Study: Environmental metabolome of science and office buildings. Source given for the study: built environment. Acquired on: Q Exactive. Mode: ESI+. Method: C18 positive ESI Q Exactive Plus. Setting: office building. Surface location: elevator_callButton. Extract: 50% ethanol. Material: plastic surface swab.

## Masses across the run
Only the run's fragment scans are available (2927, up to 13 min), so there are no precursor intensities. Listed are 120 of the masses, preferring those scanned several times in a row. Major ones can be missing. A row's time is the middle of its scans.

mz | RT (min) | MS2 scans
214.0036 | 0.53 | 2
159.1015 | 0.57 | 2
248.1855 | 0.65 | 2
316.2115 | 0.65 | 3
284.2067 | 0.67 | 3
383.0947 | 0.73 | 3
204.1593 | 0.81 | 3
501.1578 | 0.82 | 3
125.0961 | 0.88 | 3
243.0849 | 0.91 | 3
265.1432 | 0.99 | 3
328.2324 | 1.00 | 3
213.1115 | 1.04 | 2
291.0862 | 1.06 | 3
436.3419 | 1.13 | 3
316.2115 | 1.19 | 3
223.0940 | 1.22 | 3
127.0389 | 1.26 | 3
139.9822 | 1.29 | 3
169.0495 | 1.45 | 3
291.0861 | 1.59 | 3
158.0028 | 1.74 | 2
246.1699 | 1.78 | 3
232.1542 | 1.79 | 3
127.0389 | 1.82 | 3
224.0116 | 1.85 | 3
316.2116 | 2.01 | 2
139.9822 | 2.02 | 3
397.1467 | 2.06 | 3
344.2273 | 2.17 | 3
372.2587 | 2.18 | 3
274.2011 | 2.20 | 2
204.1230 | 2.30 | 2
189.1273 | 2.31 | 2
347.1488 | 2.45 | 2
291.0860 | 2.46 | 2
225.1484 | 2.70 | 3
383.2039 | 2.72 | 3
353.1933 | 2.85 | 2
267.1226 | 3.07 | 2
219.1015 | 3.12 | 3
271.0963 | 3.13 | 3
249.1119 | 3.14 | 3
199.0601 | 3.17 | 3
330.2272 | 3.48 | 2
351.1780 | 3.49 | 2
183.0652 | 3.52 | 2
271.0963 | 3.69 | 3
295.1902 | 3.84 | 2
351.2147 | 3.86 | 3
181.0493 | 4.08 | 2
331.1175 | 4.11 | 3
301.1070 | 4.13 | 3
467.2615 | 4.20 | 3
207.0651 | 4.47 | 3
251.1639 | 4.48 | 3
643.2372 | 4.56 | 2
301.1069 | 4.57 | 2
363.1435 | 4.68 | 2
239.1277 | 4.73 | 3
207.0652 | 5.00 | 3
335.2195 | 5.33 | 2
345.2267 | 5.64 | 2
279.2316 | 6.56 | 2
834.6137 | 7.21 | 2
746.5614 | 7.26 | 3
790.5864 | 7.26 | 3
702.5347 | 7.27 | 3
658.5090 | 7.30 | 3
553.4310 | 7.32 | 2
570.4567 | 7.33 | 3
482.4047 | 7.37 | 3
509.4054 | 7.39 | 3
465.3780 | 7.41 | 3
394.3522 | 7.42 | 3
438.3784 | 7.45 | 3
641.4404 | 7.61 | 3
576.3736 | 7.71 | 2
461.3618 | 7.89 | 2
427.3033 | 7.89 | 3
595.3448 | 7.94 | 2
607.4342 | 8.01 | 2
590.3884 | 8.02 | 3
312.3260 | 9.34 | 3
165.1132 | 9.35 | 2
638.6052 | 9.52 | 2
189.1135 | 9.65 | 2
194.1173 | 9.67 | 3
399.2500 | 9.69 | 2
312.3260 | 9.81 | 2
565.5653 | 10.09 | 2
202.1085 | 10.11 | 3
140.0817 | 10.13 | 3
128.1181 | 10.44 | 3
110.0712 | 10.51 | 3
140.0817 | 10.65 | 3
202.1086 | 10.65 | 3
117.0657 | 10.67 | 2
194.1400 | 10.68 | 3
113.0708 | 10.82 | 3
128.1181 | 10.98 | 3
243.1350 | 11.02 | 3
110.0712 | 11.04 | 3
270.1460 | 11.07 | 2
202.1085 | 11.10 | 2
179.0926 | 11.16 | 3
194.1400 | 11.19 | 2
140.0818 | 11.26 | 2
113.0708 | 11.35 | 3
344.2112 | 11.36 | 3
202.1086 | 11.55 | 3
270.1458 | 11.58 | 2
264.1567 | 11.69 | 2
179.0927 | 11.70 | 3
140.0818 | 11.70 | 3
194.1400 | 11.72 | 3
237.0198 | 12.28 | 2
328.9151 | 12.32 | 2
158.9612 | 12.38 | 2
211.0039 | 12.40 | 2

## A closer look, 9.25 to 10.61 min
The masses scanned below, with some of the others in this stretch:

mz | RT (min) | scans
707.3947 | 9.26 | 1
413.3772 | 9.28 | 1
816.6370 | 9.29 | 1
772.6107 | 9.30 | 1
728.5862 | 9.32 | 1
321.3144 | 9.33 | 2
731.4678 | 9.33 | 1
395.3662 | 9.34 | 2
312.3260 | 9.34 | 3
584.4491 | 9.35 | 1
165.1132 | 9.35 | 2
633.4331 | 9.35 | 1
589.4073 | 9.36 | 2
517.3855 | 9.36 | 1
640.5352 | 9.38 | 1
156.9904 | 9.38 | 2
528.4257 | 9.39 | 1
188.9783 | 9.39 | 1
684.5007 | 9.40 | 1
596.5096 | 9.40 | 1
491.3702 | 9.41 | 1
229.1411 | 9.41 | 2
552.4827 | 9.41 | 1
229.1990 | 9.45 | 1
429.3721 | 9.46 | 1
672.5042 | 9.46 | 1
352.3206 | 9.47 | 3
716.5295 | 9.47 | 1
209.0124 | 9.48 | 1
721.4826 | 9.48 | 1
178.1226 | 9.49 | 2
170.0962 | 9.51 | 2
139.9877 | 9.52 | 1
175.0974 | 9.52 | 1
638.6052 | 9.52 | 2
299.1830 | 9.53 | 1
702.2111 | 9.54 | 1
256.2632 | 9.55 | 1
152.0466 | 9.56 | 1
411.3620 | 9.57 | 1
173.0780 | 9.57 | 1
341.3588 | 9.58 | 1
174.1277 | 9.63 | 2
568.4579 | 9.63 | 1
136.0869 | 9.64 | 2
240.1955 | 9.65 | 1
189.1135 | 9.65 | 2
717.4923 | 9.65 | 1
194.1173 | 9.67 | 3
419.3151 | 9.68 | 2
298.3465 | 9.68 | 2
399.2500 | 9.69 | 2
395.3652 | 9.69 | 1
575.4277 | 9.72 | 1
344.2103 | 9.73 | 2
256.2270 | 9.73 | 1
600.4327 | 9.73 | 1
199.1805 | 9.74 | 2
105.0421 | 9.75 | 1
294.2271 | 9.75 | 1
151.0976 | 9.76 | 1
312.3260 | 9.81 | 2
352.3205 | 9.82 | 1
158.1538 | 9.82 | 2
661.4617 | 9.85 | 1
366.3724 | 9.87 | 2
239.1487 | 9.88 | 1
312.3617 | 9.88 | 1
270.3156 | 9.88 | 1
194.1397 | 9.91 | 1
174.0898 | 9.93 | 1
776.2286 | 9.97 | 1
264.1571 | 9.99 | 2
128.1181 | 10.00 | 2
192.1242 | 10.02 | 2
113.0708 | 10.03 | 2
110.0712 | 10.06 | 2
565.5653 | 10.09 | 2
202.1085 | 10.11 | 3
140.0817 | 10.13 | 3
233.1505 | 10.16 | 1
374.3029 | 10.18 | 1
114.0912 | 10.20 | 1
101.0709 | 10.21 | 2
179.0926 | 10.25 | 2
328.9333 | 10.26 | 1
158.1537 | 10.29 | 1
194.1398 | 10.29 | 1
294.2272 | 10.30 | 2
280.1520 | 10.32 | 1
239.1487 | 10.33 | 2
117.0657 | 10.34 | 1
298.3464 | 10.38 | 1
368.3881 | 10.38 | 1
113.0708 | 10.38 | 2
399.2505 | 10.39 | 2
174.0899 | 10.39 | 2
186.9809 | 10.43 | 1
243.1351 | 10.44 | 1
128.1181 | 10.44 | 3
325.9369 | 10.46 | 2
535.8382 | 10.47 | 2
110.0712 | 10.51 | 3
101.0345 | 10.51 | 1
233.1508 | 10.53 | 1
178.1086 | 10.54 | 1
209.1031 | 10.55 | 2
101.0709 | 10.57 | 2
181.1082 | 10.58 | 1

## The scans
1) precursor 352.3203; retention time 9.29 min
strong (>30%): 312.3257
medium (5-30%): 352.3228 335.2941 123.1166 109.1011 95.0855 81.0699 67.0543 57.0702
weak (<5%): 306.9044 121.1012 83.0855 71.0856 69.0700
Composition C22H42NO2+; not identified further.
Peak assignments: 57.0702: C4H9+; 67.0543: C5H7+; 69.0700: C5H9+; 81.0699: C6H9+; 83.0855: C6H11+; 95.0855: C7H11+; 109.1011: C8H13+; 121.1012: C9H13+; 123.1166: C9H15+; 335.2941: C22H39O2+ (loss of NH3); 352.3228: precursor

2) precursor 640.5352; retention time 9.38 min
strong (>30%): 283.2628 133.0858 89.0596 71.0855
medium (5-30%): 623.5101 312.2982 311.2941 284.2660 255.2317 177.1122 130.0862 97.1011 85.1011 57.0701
Tentatively CCCCCCCCCCCCCCCCCCOCCOCCOCCOCCOCCOCCOCCOCCO or a related isomer (C34H70O9, [M+NH4]+).
Chance of each structure for C34H70O9 [M+NH4]+: CCCCCCCCCCCCCCCCCCOCCOCCOCCOCCOCCOCCOCCOCCO, p=0.37; other, p=0.63
Peak assignments: 57.0701: C4H9+; 71.0855: C5H11+; 85.1011: C6H13+; 97.1011: C7H13+; 255.2317: C16H31O2+; 283.2628: C18H35O2+; 311.2941: C20H39O2+; 623.5101: C34H71O9+ (loss of NH3)

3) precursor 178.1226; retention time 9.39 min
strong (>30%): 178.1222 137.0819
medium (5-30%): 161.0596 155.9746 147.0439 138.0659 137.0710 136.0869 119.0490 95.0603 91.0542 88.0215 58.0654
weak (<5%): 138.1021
C11H16NO+; most likely C11H16NO as [M]+. No structure assigned.

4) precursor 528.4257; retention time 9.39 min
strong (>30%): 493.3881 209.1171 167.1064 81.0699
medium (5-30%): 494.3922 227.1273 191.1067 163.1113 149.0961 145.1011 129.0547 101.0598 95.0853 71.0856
C30H58NO6+; most likely C30H54O6 as [M+NH4]+. No structure assigned.
Peak assignments: 71.0856: C5H11+; 81.0699: C6H9+; 95.0853: C7H11+; 101.0598: C5H9O2+; 129.0547: C6H9O3+; 145.1011: C11H13+; 149.0961: C10H13O+; 163.1113: C11H15O+; 167.1064: C10H15O2+; 191.1067: C12H15O2+; 209.1171: C12H17O3+; 227.1273: C12H19O4+; 493.3881: C30H53O5+ (loss of H2O + NH3)

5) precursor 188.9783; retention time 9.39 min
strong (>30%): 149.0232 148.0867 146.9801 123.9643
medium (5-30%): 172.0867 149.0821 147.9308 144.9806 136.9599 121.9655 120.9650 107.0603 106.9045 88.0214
No confident formula. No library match.

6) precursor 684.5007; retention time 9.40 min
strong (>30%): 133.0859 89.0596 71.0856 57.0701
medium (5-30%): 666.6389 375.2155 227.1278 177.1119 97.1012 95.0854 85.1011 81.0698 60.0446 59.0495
By mass alone: 133.0859 C6H13O3+, 97.1012 C7H13+, 95.0854 C7H11+, 89.0596 C4H9O2+, 85.1011 C6H13+, 81.0698 C6H9+, 71.0856 C5H11+, 60.0446 C2H6NO+, 59.0495 C3H7O+, 57.0701 C4H9+. Possible markers: 133.0859 (polyethylene glycol unit), 89.0596 (polyethylene glycol unit). No confident formula. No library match.

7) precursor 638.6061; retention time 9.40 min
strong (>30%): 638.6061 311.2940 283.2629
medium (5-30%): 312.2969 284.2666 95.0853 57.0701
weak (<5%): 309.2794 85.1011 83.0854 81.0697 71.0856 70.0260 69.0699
Composition C40H80NO4+; not identified further.
Peak assignments: 57.0701: C4H9+; 71.0856: C5H11+; 81.0697: C6H9+; 83.0854: C6H11+; 85.1011: C6H13+; 95.0853: C7H11+; 283.2629: C18H35O2+; 309.2794: C20H37O2+; 311.2940: C20H39O2+; 638.6061: precursor

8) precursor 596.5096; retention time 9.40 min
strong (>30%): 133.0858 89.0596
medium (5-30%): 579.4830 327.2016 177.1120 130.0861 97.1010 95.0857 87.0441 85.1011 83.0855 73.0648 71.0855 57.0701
Tentatively CCCCCCCCCCCCCCCCCCOCCOCCOCCOCCOCCOCCOCCO or a related isomer (C32H66O8, [M+NH4]+).
Peak assignments: 57.0701: C4H9+; 71.0855: C5H11+; 73.0648: C4H9O+; 83.0855: C6H11+; 85.1011: C6H13+; 87.0441: C4H7O2+; 95.0857: C7H11+; 97.1010: C7H13+; 327.2016: C14H31O8+; 579.4830: C32H67O8+ (loss of NH3)

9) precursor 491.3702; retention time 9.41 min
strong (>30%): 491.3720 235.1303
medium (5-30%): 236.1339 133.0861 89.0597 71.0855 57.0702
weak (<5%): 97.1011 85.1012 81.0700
C28H52NaO5+; most likely C28H52O5 as [M+Na]+. No structure assigned.
Peak assignments: 57.0702: C4H9+; 71.0855: C5H11+; 235.1303: C12H20NaO3+; 491.3720: precursor

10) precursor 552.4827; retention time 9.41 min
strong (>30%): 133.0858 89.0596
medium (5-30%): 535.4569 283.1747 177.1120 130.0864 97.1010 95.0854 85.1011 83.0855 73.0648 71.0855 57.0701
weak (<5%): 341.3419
Tentatively CCCCCCCCCCCCCCCCCCOCCOCCOCCOCCOCCOCCO or a related isomer (C30H62O7, [M+NH4]+).
Peak assignments: 57.0701: C4H9+; 71.0855: C5H11+; 73.0648: C4H9O+; 83.0855: C6H11+; 85.1011: C6H13+; 95.0854: C7H11+; 97.1010: C7H13+; 283.1747: C12H27O7+; 535.4569: C30H63O7+ (loss of NH3)

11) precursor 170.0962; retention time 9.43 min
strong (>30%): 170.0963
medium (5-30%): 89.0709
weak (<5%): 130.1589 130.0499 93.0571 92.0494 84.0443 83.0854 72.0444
Composition C12H12N+; not identified further. Possibly formed in the source.

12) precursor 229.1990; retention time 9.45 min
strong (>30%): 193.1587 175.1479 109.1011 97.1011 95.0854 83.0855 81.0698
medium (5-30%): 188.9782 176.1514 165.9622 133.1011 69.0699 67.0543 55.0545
Composition C13H26NO2+; not identified further. The selected precursor is its M+1 isotope peak.

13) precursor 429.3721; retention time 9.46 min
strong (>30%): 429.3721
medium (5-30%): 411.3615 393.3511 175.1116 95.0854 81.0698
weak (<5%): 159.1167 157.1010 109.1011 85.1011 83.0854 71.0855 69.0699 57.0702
Level 3: related to the [M+H-H2O]+ ion of cholestan-6-oxo-3,5-diol (LMST01010126), CC(C)CCCC(C)C1CCC2C3CC(=O)C4(O)CC(O)CCC4(C)C3CCC12C, with +C2H4 (+28.0313 Da). (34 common, 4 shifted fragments) That gives C29H49O2+. Treat the relationship as a lead only.
Peak assignments: 57.0702: C4H9+; 69.0699: C5H9+; 71.0855: C5H11+; 81.0698: C6H9+; 83.0854: C6H11+; 85.1011: C6H13+; 95.0854: C7H11+; 109.1011: C8H13+; 157.1010: C12H13+; 159.1167: C12H15+; 175.1116: C12H15O+; 393.3511: C29H45+ (loss of 2 H2O); 411.3615: C29H47O+ (loss of H2O); 429.3721: precursor

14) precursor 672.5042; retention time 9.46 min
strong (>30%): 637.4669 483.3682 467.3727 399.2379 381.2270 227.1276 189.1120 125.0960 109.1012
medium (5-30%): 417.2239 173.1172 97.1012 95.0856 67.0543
Best ion formula, uncertain: C37H70NO9+.
Peak assignments: 67.0543: C5H7+; 95.0856: C7H11+; 97.1012: C7H13+; 109.1012: C8H13+; 173.1172: C9H17O3+; 189.1120: C9H17O4+; 227.1276: C12H19O4+; 399.2379: C21H35O7+; 467.3727: C28H51O5+; 483.3682: C28H51O6+ (loss of C9H19NO3); 637.4669: C37H65O8+ (loss of H2O + NH3)

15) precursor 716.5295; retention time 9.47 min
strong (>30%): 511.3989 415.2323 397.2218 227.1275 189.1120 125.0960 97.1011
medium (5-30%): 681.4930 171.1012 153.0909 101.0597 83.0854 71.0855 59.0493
Best ion formula, uncertain: C39H74NO10+.
Peak assignments: 59.0493: C3H7O+; 71.0855: C5H11+; 83.0854: C6H11+; 97.1011: C7H13+; 101.0597: C5H9O2+; 153.0909: C9H13O2+; 171.1012: C9H15O3+; 189.1120: C9H17O4+; 227.1275: C12H19O4+; 415.2323: C21H35O8+; 511.3989: C30H55O6+; 681.4930: C39H69O9+ (loss of H2O + NH3)

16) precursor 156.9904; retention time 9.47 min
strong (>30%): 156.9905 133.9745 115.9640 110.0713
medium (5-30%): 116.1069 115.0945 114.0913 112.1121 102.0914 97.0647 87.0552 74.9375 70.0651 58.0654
No confident formula. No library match.

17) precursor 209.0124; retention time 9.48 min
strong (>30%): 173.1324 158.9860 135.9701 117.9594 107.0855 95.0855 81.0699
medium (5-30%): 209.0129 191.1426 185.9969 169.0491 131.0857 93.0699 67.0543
By mass alone: 67.0543 C5H7+. No confident formula. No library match.

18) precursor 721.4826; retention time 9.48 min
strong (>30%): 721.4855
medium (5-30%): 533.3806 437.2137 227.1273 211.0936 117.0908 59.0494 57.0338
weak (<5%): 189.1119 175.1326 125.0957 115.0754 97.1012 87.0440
Best ion formula, uncertain: C39H70NaO10+.
Peak assignments: 57.0338: C3H5O+; 59.0494: C3H7O+; 87.0440: C4H7O2+; 97.1012: C7H13+; 115.0754: C6H11O2+; 117.0908: C6H13O2+; 175.1326: C9H19O3+; 189.1119: C9H17O4+; 211.0936: C9H16NaO4+; 227.1273: C12H19O4+; 437.2137: C21H34NaO8+; 533.3806: C30H54NaO6+ (loss of C9H16O4); 721.4855: precursor

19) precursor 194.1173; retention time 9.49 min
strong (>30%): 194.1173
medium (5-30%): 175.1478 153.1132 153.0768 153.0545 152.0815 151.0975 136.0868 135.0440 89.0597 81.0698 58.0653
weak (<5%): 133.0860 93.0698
C11H16NO2+; most likely C11H15NO2 as [M+H]+. No structure assigned.
Peak assignments: 58.0653: C3H8N+ (loss of C8H8O2); 81.0698: C6H9+ (loss of C5H7NO2); 93.0698: C7H9+ (loss of C4H7NO2); 135.0440: C8H7O2+ (loss of C3H9N); 194.1173: precursor

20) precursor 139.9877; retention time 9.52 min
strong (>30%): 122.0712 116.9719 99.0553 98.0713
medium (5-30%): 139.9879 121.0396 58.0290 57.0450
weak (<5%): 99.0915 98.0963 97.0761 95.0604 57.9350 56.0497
No confident formula. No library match.

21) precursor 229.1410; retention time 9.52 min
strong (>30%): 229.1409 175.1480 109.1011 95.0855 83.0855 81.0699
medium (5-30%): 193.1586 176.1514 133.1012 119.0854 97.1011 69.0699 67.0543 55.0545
No confident formula. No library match.

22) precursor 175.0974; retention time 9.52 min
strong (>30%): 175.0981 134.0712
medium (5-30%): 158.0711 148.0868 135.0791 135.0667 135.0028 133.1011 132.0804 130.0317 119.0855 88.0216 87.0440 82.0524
Composition C9H11N4+; not identified further.
Peak assignments: 134.0712: C7H8N3+ (loss of C2H3N); 135.0667: C6H7N4+ (loss of C3H4); 135.0791: C7H9N3+•; 148.0868: C8H10N3+ (loss of HCN); 158.0711: C9H8N3+ (loss of NH3); 175.0981: precursor

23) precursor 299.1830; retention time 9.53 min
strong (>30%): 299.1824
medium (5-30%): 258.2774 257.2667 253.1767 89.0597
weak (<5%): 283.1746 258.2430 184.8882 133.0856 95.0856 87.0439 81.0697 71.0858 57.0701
C14H28NaO5+; most likely C14H28O5 as [M+Na]+. No structure assigned. Another ion of the same compound would help confirm this.
Peak assignments: 57.0701: C4H9+; 71.0858: C5H11+; 81.0697: C6H9+; 87.0439: C4H7O2+; 89.0597: C4H9O2+; 95.0856: C7H11+; 133.0856: C6H13O3+ (loss of C8H15NaO2); 253.1767: C13H26NaO3+ (loss of CH2O2); 299.1824: precursor

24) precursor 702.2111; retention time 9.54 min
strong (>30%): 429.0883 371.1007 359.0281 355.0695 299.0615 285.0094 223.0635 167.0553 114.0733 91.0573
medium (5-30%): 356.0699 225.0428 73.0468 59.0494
Likely siloxane background ion.

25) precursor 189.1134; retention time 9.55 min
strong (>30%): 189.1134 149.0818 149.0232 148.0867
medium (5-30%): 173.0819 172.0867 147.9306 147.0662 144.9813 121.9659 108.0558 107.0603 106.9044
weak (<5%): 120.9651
Composition C10H13N4+; not identified further. This scan alone may not settle the call.
Peak assignments: 107.0603: C6H7N2+ (loss of C4H6N2); 108.0558: C5H6N3+ (loss of C5H7N); 147.0662: C7H7N4+ (loss of C3H6); 148.0867: C8H10N3+ (loss of C2H3N); 149.0818: C7H9N4+ (loss of C3H4); 172.0867: C10H10N3+ (loss of NH3); 173.0819: C9H9N4+ (loss of CH4); 189.1134: precursor

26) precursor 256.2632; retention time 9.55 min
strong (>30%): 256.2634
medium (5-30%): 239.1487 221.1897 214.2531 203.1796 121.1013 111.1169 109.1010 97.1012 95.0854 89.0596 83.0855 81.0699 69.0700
C16H34NO+; most likely C16H33NO as [M+H]+. No structure assigned.
Peak assignments: 69.0700: C5H9+ (loss of C11H25NO); 81.0699: C6H9+; 83.0855: C6H11+ (loss of C10H23NO); 95.0854: C7H11+; 97.1012: C7H13+ (loss of C9H21NO); 109.1010: C8H13+; 111.1169: C8H15+ (loss of C8H19NO); 121.1013: C9H13+; 214.2531: C14H32N+ (loss of C2H2O); 256.2634: precursor

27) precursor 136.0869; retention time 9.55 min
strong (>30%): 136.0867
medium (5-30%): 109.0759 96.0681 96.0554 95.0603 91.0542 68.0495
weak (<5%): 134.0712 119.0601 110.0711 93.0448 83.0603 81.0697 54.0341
Composition C7H10N3+; not identified further.
Peak assignments: 54.0341: C3H4N+ (loss of C4H6N2); 68.0495: C4H6N+ (loss of C3H4N2); 81.0697: C6H9+ (loss of CHN3); 83.0603: C4H7N2+ (loss of C3H3N); 93.0448: C5H5N2+ (loss of C2H5N); 95.0603: C5H7N2+ (loss of C2H3N); 96.0554: C4H6N3+ (loss of C3H4); 109.0759: C6H9N2+ (loss of HCN); 110.0711: C5H8N3+ (loss of C2H2); 119.0601: C7H7N2+ (loss of NH3); 136.0867: precursor

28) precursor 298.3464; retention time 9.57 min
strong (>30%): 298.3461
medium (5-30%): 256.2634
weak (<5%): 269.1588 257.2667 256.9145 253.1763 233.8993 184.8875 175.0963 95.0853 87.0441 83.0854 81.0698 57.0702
Best ion formula, uncertain: C20H44N+. This scan alone may not settle the call.

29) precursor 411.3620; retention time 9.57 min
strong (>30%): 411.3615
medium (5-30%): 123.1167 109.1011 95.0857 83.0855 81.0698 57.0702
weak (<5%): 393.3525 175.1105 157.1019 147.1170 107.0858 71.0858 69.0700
C29H47O+; most likely C29H46O as [M+H]+. No structure assigned.
Chance of each structure: Stigmasta-3,5-dien-7-one, CCC(CCC(C)C1CCC2C3C(=O)C=C4C=CCCC4(C)C3CCC12C)C(C)C as [M+H]+, p=0.32; CCC(CCC(C)C1CCC2C3C(=O)C=C4CC(O)CCC4(C)C3CCC12C)C(C)C as [M+H-H2O]+, p=0.06; Stigmasta-4,6-dien-3-one, CCC(CCC(C)C1CCC2C3C=CC4=CC(=O)CCC4(C)C3CCC12C)C(C)C as [M+H]+, p=0.04; other, p=0.58
Peak assignments: 57.0702: C4H9+; 69.0700: C5H9+; 71.0858: C5H11+; 81.0698: C6H9+; 83.0855: C6H11+; 95.0857: C7H11+; 107.0858: C8H11+; 109.1011: C8H13+; 123.1167: C9H15+; 147.1170: C11H15+; 157.1019: C12H13+; 393.3525: C29H45+ (loss of H2O); 411.3615: precursor

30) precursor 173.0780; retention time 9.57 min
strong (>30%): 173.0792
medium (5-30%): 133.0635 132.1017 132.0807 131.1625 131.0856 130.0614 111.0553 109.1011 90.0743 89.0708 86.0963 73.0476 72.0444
By mass alone: 111.0553 C5H7N2O+. No confident formula. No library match.

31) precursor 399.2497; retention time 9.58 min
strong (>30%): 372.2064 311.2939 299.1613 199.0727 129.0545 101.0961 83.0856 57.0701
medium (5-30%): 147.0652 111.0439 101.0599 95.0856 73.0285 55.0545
Best structure, with high confidence: Tri(butoxyethyl)phosphate, CCCCOCCOP(=O)(OCCOCCCC)OCCOCCCC (C18H39O7P, [M+H]+).
Chance of each structure for C18H39O7P [M+H]+: Tri(butoxyethyl)phosphate, CCCCOCCOP(=O)(OCCOCCCC)OCCOCCCC, p=0.91; other, p=0.09
Peak assignments: 55.0545: C4H7+; 57.0701: C4H9+; 73.0285: C3H5O2+; 83.0856: C6H11+; 95.0856: C7H11+; 101.0599: C5H9O2+; 101.0961: C6H13O+; 111.0439: C6H7O2+; 129.0545: C6H9O3+; 147.0652: C6H11O4+; 199.0727: C6H16O5P+; 299.1613: C12H28O6P+ (loss of C6H12O)

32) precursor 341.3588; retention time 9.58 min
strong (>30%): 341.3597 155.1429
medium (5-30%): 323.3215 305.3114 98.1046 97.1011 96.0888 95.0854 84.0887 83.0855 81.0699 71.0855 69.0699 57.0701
By mass alone: 97.1011 C7H13+, 95.0854 C7H11+, 83.0855 C6H11+, 81.0699 C6H9+, 71.0855 C5H11+, 69.0699 C5H9+, 57.0701 C4H9+. No confident formula. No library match.

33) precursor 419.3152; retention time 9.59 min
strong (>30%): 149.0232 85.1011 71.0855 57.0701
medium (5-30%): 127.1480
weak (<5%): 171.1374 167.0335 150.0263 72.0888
Composition C26H43O4+; not identified further.
Peak assignments: 57.0701: C4H9+; 71.0855: C5H11+; 85.1011: C6H13+; 127.1480: C9H19+; 149.0232: C8H5O3+; 167.0335: C8H7O4+

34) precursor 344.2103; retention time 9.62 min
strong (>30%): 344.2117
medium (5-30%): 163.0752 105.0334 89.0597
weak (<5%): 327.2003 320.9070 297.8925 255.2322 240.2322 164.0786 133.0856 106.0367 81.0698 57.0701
By mass alone: 133.0856 C6H13O3+, 89.0597 C4H9O2+. Possible markers: 133.0856 (polyethylene glycol unit), 89.0597 (polyethylene glycol unit). No confident formula. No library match.

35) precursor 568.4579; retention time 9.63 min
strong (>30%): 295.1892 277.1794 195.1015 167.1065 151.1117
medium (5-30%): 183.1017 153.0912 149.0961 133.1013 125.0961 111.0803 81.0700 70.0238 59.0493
C33H62NO6+; most likely C33H58O6 as [M+NH4]+. No structure assigned.
Peak assignments: 59.0493: C3H7O+; 81.0700: C6H9+; 111.0803: C7H11O+; 133.1013: C10H13+; 149.0961: C10H13O+; 151.1117: C10H15O+; 153.0912: C9H13O2+; 167.1065: C10H15O2+; 183.1017: C10H15O3+; 195.1015: C11H15O3+; 277.1794: C17H25O3+; 295.1892: C17H27O4+

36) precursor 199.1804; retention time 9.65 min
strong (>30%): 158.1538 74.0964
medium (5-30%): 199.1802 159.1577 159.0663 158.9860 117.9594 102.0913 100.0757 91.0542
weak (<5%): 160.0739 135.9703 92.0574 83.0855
Composition C11H23N2O+; not identified further.
Peak assignments: 74.0964: C4H12N+ (loss of C7H11NO); 83.0855: C6H11+ (loss of C5H12N2O); 91.0542: C7H7+; 100.0757: C5H10NO+ (loss of C6H13N); 102.0913: C5H12NO+ (loss of C6H11N); 158.1538: C9H20NO+ (loss of C2H3N); 199.1802: precursor

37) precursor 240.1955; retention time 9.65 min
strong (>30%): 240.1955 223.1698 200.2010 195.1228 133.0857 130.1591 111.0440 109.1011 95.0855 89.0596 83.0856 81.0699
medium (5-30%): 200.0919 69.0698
Composition C14H26NO2+; not identified further.
Peak assignments: 69.0698: C5H9+ (loss of C9H17NO2); 81.0699: C6H9+ (loss of C8H17NO2); 83.0856: C6H11+ (loss of C8H15NO2); 95.0855: C7H11+ (loss of C7H15NO2); 109.1011: C8H13+ (loss of C6H13NO2); 111.0440: C6H7O2+ (loss of C8H19N); 223.1698: C14H23O2+ (loss of NH3); 240.1955: precursor

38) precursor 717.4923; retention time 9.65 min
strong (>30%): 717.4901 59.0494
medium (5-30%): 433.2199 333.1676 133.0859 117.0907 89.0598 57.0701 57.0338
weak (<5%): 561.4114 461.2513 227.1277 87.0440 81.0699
By mass alone: 133.0859 C6H13O3+, 117.0907 C6H13O2+, 89.0598 C4H9O2+, 87.0440 C4H7O2+, 81.0699 C6H9+, 59.0494 C3H7O+, 57.0701 C4H9+, 57.0338 C3H5O+. Possible markers: 133.0859 (polyethylene glycol unit), 89.0598 (polyethylene glycol unit). No confident formula. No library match.

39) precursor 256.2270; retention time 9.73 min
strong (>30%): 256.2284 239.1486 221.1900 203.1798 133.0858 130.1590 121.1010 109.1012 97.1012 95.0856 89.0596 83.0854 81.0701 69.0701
Composition C15H30NO2+; not identified further.
Peak assignments: 69.0701: C5H9+ (loss of C10H21NO2); 81.0701: C6H9+ (loss of C9H21NO2); 83.0854: C6H11+ (loss of C9H19NO2); 95.0856: C7H11+ (loss of C8H19NO2); 97.1012: C7H13+ (loss of C8H17NO2); 109.1012: C8H13+ (loss of C7H17NO2); 121.1010: C9H13+; 203.1798: C15H23+ (loss of 2 H2O + NH3); 221.1900: C15H25O+ (loss of H2O + NH3); 256.2284: precursor

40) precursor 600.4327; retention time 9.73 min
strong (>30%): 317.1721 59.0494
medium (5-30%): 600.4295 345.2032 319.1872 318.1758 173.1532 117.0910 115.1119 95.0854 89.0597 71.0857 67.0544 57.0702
By mass alone: 173.1532 C10H21O2+, 117.0910 C6H13O2+, 115.1119 C7H15O+, 95.0854 C7H11+, 89.0597 C4H9O2+, 71.0857 C5H11+, 67.0544 C5H7+, 59.0494 C3H7O+, 57.0702 C4H9+. Possible markers: 89.0597 (polyethylene glycol unit). No confident formula. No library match.

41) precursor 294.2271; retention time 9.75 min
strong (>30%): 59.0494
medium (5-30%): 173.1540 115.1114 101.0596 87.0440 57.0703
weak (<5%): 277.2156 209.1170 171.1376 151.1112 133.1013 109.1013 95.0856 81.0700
C14H32NO5+; most likely C14H28O5 as [M+NH4]+. No structure assigned.
Peak assignments: 57.0703: C4H9+; 59.0494: C3H7O+; 87.0440: C4H7O2+; 95.0856: C7H11+; 101.0596: C5H9O2+; 109.1013: C8H13+; 115.1114: C7H15O+ (loss of C7H17NO4); 173.1540: C10H21O2+ (loss of C4H11NO3)

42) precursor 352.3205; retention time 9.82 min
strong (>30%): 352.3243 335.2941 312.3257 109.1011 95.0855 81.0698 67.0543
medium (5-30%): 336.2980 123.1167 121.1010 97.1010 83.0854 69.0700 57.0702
Composition C22H42NO2+; not identified further.
Peak assignments: 57.0702: C4H9+; 67.0543: C5H7+; 69.0700: C5H9+; 81.0698: C6H9+; 83.0854: C6H11+; 95.0855: C7H11+; 97.1010: C7H13+; 109.1011: C8H13+; 121.1010: C9H13+; 123.1167: C9H15+; 335.2941: C22H39O2+ (loss of NH3); 352.3243: precursor

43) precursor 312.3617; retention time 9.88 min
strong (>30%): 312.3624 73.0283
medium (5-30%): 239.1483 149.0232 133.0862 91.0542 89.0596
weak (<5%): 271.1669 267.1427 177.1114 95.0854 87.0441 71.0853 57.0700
By mass alone: 95.0854 C7H11+, 91.0542 C7H7+, 89.0596 C4H9O2+, 87.0441 C4H7O2+, 73.0283 C3H5O2+, 71.0853 C5H11+, 57.0700 C4H9+. Possible markers: 91.0542 (benzyl or tropylium), 89.0596 (polyethylene glycol unit). No confident formula. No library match.

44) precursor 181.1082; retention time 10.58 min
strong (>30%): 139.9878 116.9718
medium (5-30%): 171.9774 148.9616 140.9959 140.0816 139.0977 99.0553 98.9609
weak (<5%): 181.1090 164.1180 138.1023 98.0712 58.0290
Composition C8H13N4O+; not identified further. Another ion of the same compound would help confirm this. Some main peaks are unassigned, so the spectrum may be mixed.

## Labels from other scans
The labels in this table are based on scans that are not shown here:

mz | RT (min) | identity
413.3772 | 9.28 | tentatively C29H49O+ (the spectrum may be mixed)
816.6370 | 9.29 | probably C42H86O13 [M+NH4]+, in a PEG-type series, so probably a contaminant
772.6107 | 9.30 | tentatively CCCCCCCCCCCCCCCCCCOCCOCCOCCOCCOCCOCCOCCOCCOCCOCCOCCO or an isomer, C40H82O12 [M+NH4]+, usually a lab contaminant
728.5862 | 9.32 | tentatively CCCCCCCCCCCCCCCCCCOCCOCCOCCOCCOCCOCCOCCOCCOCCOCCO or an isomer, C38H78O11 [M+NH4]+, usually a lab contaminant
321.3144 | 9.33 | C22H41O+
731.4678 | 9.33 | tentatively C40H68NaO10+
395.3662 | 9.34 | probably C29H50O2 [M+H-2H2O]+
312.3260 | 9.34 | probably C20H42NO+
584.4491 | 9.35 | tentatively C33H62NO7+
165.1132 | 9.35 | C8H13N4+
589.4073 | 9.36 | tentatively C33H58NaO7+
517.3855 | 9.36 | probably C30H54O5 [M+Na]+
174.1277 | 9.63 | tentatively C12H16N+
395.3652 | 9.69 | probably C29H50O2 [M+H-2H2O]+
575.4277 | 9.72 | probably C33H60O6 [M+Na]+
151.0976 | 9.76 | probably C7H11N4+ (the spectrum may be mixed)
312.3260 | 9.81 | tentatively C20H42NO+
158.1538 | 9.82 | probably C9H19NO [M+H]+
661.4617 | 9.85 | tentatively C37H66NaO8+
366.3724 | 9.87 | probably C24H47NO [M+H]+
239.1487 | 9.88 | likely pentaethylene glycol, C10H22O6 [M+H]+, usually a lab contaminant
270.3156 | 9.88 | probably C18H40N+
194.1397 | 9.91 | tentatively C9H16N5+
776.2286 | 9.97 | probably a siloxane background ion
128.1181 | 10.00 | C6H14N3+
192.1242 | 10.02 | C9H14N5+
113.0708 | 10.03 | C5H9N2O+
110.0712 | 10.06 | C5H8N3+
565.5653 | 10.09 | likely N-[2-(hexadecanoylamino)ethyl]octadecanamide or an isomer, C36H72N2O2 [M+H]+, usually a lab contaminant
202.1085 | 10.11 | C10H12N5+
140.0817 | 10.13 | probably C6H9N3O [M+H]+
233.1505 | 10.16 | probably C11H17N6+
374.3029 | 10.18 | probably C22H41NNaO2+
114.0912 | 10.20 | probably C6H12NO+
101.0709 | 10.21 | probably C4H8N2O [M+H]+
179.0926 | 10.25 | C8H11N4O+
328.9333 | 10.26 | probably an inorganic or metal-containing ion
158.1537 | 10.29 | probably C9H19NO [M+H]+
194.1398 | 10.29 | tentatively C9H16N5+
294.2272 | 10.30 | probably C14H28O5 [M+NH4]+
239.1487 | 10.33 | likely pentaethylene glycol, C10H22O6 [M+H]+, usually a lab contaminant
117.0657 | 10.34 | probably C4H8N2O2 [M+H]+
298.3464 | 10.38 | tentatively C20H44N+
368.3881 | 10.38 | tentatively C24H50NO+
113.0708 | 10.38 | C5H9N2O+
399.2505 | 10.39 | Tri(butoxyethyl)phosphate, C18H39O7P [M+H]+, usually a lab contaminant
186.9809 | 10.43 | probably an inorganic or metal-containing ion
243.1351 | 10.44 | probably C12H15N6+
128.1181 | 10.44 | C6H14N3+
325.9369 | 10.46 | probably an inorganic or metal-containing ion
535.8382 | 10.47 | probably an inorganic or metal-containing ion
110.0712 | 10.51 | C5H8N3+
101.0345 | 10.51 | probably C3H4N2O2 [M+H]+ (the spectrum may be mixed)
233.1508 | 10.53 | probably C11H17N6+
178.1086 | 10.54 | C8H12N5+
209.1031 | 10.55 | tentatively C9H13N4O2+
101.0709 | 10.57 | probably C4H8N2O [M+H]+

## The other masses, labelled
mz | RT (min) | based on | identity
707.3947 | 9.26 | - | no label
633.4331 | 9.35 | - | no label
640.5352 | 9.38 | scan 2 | tentatively CCCCCCCCCCCCCCCCCCOCCOCCOCCOCCOCCOCCOCCOCCO or an isomer, C34H70O9 [M+NH4]+, usually a lab contaminant
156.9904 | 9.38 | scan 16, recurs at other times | no label (perhaps background, or a peak's tail)
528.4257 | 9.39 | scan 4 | probably C30H54O6 [M+NH4]+
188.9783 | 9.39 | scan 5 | no label
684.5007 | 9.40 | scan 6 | no label
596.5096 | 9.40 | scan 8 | tentatively CCCCCCCCCCCCCCCCCCOCCOCCOCCOCCOCCOCCOCCO or an isomer, C32H66O8 [M+NH4]+, usually a lab contaminant
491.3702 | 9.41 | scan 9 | probably C28H52O5 [M+Na]+
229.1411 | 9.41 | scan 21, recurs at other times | no label (perhaps background, or a peak's tail)
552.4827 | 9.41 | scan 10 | tentatively CCCCCCCCCCCCCCCCCCOCCOCCOCCOCCOCCOCCO or an isomer, C30H62O7 [M+NH4]+, usually a lab contaminant
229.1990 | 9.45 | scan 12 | perhaps an isotope peak of C13H26NO2+
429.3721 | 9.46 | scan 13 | C29H49O2+
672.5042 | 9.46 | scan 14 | tentatively C37H70NO9+
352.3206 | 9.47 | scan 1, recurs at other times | C22H42NO2+ (perhaps background, or a peak's tail)
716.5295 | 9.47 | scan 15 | tentatively C39H74NO10+
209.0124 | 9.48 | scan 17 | no label
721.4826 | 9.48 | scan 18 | tentatively C39H70NaO10+
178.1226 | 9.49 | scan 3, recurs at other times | probably C11H16NO [M]+ (perhaps background, or a peak's tail)
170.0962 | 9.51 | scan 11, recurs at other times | probably C12H12N+ (perhaps background, or a peak's tail)
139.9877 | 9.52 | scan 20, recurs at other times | no label (perhaps background, or a peak's tail)
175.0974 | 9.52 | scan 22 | C9H11N4+
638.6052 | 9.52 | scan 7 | C40H80NO4+
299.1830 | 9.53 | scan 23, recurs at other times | probably C14H28O5 [M+Na]+ (perhaps background, or a peak's tail)
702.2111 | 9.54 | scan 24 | probably a siloxane background ion
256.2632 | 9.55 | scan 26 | probably C16H33NO [M+H]+
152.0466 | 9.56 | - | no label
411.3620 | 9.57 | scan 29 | probably C29H46O [M+H]+
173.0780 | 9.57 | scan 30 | no label
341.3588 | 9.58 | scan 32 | no label
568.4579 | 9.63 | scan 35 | probably C33H58O6 [M+NH4]+
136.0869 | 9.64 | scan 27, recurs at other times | C7H10N3+ (perhaps background, or a peak's tail)
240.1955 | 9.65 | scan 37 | C14H26NO2+
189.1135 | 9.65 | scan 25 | probably C10H13N4+
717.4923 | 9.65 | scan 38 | no label
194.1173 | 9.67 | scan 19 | probably C11H15NO2 [M+H]+
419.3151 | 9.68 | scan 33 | C26H43O4+
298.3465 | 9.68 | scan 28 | tentatively C20H44N+
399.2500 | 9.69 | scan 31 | Tri(butoxyethyl)phosphate, C18H39O7P [M+H]+, usually a lab contaminant
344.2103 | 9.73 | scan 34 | no label
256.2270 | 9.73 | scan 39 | C15H30NO2+
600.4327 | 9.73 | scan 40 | no label
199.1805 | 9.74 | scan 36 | C11H23N2O+
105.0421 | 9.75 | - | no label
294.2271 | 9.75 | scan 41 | probably C14H28O5 [M+NH4]+
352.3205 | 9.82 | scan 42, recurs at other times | C22H42NO2+ (perhaps background, or a peak's tail)
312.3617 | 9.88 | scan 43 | no label
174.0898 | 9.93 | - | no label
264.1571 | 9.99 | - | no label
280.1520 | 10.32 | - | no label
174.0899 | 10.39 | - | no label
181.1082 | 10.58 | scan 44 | probably C8H13N4O+ (the spectrum may be mixed)